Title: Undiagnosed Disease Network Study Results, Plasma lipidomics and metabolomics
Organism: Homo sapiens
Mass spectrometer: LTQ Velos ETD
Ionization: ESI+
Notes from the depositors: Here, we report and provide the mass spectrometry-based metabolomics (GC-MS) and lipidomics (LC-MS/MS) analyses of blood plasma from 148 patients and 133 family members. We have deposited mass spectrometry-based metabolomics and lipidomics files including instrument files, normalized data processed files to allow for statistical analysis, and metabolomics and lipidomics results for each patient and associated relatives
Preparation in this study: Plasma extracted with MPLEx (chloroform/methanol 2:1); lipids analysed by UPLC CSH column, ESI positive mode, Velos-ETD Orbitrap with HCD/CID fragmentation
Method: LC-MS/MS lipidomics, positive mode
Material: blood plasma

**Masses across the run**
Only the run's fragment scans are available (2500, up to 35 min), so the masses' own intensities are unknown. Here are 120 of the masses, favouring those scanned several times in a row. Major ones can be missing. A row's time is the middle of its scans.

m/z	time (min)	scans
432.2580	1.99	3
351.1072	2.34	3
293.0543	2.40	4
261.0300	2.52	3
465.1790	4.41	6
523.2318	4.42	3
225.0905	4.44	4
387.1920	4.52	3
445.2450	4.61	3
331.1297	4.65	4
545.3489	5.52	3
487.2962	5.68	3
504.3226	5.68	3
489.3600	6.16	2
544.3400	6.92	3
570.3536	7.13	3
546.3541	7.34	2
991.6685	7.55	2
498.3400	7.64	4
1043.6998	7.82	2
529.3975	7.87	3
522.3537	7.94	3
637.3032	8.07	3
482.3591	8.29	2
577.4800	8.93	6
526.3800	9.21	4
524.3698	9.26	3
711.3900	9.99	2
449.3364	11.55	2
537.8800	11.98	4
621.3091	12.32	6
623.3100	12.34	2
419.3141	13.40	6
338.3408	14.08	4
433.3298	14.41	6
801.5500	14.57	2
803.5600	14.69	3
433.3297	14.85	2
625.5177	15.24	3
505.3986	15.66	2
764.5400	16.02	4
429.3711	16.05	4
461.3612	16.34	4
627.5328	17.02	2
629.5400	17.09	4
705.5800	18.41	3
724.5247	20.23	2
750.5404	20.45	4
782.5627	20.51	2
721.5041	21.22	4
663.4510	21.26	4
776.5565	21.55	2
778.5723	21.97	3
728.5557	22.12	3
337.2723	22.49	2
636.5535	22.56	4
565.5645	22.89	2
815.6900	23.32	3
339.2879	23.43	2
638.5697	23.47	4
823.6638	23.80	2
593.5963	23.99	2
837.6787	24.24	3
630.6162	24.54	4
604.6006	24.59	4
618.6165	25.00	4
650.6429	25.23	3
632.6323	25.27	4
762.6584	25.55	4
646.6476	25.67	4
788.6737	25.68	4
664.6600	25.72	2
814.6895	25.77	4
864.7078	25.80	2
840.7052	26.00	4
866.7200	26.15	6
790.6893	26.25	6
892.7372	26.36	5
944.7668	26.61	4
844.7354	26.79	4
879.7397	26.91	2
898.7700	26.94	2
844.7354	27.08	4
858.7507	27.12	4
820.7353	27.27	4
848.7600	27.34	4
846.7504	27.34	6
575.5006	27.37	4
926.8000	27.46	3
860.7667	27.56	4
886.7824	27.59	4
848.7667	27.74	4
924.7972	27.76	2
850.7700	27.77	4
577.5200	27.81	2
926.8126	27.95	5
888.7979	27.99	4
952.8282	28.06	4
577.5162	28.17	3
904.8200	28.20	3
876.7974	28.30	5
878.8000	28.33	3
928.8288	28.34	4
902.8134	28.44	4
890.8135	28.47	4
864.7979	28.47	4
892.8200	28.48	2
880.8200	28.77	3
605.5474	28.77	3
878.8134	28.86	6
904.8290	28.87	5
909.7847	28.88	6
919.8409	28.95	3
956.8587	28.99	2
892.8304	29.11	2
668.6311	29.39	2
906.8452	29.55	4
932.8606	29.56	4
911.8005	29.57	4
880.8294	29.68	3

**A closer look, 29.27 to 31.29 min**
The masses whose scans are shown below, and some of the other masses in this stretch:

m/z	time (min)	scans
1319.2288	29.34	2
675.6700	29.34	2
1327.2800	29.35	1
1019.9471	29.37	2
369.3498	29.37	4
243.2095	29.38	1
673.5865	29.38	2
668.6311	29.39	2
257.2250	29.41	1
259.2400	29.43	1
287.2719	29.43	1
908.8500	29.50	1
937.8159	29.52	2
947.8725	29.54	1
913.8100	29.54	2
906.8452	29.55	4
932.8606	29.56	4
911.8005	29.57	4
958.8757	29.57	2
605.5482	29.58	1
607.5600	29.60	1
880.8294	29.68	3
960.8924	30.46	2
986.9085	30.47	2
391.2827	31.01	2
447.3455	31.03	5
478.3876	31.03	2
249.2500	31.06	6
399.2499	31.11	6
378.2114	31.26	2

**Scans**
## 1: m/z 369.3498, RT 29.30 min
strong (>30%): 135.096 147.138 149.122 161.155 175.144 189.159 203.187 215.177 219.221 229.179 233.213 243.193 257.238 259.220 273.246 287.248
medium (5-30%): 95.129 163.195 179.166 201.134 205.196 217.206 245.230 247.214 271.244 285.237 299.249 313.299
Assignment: Best ion formula, uncertain: C27H45+. A better scan would help confirm this. Much of the strong signal is not assigned to this ion.

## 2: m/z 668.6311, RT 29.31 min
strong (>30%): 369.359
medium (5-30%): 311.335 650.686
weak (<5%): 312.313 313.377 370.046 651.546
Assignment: Best ion formula, uncertain: C45H82NO2+.

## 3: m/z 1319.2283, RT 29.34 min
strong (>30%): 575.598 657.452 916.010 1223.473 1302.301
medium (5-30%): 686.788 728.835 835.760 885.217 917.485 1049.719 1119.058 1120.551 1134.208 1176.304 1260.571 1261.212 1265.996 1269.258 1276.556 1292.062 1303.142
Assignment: Best ion formula, uncertain: C90H160NO4+. This ion alone may not settle the call. Much of the strong signal is not assigned to this ion.

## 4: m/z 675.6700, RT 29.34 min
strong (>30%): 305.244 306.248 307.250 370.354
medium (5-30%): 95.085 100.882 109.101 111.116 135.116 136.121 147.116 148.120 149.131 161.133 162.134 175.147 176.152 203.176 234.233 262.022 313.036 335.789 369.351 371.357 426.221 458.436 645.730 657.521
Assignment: Fragments with one fitting formula: 161.133 C12H17+, 149.131 C11H17+, 147.116 C11H15+, 135.116 C10H15+, 109.101 C8H13+. Formula: undetermined. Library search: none.

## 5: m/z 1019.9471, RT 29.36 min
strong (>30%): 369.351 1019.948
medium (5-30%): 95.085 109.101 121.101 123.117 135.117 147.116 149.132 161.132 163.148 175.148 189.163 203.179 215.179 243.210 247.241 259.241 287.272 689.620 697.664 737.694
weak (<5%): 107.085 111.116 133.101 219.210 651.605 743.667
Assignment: Ion C72H123O2+, likely [M+H]+ of C72H122O2; structure open. A better scan would help confirm this.
Ranked candidates for C72H122O2 [M+H]+: CC(C)CCCC(C)C1CCC2C3CC=C4CC(CCCCCCCCC=CCCCCCCCC(=O)OC5CCC6(C)C(=CCC7C6CCC6(C)C(C(C)CCCC(C)C)CCC76)C5)CCC4(C)C3CCC12C: 0.25; something else: 0.75

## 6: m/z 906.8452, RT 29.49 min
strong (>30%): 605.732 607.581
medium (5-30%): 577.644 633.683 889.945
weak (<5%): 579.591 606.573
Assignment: Best ion formula, uncertain: C57H112NO6+.

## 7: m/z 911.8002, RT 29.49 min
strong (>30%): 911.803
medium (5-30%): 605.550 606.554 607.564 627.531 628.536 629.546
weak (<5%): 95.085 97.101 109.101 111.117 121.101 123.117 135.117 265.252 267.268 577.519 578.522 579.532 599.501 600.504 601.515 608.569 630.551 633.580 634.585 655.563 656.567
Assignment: Ion C57H108NaO6+, likely [M+Na]+ of C57H108O6; structure open.

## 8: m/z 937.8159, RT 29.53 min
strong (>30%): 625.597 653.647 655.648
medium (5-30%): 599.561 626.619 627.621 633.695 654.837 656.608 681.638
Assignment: Ion formula C59H110NaO6+; adduct and structure open. A better scan would help confirm this.

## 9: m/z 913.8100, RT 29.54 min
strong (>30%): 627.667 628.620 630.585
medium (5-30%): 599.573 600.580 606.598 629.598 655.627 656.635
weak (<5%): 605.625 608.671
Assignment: Best ion formula, uncertain: C57H108NaO6+. What was isolated is the M+2 isotope of that ion.

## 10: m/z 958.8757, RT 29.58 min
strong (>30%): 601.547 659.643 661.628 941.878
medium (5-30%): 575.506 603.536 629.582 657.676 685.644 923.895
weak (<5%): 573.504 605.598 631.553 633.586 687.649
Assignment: Ion formula C61H116NO6+; adduct and structure open. A better scan would help confirm this.

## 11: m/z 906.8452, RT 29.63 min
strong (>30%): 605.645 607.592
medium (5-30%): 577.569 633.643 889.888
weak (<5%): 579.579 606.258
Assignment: Elutes with scan 7, and the two masses fit one molecule, C57H108O6, as [M+Na]+ there and [M+NH4]+ here. So this ion is probably C57H112NO6+.

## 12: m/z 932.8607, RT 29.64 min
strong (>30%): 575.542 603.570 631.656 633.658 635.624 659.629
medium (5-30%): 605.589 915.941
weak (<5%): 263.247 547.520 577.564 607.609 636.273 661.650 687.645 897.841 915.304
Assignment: Best ion formula, uncertain: C59H114NO6+.

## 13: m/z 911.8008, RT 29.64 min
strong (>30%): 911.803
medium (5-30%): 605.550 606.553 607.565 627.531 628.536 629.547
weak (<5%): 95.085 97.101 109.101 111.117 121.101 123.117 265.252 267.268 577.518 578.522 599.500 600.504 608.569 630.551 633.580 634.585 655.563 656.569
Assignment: Ion C57H108NaO6+, likely [M+Na]+ of C57H108O6; structure open.

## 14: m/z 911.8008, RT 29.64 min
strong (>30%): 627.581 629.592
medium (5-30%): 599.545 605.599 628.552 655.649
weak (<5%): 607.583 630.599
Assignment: Ion formula C57H108NaO6+; adduct and structure open. A better scan would help confirm this.

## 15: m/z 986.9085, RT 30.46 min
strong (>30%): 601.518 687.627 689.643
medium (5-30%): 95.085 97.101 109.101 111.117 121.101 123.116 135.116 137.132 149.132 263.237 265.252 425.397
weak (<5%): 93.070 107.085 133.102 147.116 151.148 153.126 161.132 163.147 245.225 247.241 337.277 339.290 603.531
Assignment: Level 3: TG 60:3 | C63H116O6 | [M+NH4]+. Only the total of carbons and double bonds is known.

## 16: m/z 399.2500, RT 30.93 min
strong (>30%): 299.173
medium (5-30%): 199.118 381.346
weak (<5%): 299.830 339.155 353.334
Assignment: Ion formula C18H40O7P+; adduct and structure open. A better scan would help confirm this. Much of the strong signal is not assigned to this ion.

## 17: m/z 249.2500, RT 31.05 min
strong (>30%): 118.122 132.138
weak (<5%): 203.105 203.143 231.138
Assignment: Formula: undetermined. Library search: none.

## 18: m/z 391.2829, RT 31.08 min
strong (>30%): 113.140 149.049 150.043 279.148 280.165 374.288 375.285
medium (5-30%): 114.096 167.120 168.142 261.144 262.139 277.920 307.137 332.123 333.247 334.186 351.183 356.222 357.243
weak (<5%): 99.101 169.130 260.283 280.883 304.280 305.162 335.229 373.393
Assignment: Best ion formula, uncertain: C24H39O4+. Much of the strong signal is not assigned to this ion.

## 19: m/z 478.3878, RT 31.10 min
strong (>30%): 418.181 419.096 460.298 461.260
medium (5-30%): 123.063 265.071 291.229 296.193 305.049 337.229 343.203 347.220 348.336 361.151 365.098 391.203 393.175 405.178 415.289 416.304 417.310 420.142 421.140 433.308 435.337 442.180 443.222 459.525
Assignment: Best ion formula, uncertain: C29H52NO4+.

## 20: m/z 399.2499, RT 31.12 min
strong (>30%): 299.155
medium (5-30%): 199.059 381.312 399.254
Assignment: Ion formula C18H40O7P+; adduct and structure open. A better scan would help confirm this. Much of the strong signal is not assigned to this ion.

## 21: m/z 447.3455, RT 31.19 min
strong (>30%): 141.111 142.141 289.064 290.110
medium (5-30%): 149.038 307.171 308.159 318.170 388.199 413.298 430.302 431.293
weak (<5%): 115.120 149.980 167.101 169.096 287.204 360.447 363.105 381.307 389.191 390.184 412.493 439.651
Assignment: Best ion formula, uncertain: C28H47O4+. A better scan would help confirm this. Much of the strong signal is not assigned to this ion.

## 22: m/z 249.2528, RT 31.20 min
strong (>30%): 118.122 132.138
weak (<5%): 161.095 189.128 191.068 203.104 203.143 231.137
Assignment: Fragments with one fitting formula: 132.138 C7H18NO+, 118.122 C6H16NO+. Formula: undetermined. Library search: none.

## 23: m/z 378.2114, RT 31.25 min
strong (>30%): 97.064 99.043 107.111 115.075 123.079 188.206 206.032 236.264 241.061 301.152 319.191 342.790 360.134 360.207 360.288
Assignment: Best ion formula, uncertain: C17H32NO8+. This spectrum alone may not be enough to confirm it.

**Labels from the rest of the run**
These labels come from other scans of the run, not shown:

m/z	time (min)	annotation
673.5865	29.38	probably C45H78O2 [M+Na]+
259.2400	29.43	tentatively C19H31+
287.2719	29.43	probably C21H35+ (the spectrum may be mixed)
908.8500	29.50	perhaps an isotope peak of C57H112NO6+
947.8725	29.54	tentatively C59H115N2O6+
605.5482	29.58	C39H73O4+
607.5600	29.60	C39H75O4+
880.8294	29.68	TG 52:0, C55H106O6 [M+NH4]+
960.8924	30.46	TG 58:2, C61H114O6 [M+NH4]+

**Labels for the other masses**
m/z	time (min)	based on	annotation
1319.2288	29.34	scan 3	tentatively C90H160NO4+ (the spectrum may be mixed)
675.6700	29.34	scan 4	no label
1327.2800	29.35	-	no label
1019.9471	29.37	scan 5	probably C72H122O2 [M+H]+
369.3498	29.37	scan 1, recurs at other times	tentatively C27H45+ (the spectrum may be mixed) (perhaps background, or a peak's tail)
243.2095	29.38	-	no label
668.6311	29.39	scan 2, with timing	probably [M+NH4]+ of the molecule that gives 673.5865 (C45H78O2)
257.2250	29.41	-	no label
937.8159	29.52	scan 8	probably C59H110NaO6+
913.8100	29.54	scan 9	perhaps an isotope peak of C57H108NaO6+
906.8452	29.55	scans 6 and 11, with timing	probably [M+NH4]+ of the molecule that gives 911.8005 (C57H108O6)
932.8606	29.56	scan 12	tentatively C59H114NO6+
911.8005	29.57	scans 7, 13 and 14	probably C57H108O6 [M+Na]+
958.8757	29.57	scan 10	probably C61H116NO6+
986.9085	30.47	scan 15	TG 60:3, C63H116O6 [M+NH4]+
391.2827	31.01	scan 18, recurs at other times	tentatively C24H39O4+ (the spectrum may be mixed) (perhaps background, or a peak's tail)
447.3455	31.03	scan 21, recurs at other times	tentatively C28H47O4+ (the spectrum may be mixed) (perhaps background, or a peak's tail)
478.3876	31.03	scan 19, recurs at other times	tentatively C29H52NO4+ (perhaps background, or a peak's tail)
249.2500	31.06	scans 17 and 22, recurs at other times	no label (perhaps background, or a peak's tail)
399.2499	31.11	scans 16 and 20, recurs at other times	probably C18H40O7P+ (the spectrum may be mixed) (perhaps background, or a peak's tail)
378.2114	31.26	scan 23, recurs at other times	tentatively C17H32NO8+ (perhaps background, or a peak's tail)

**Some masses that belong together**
- At 29.38 min, 2 masses probably come from one molecule, C45H78O2: 673.5865 [M+Na]+ and 668.6311 [M+NH4]+.
- At 29.57 min, 2 masses probably come from one molecule, C57H108O6: 911.8005 [M+Na]+ and 906.8452 [M+NH4]+.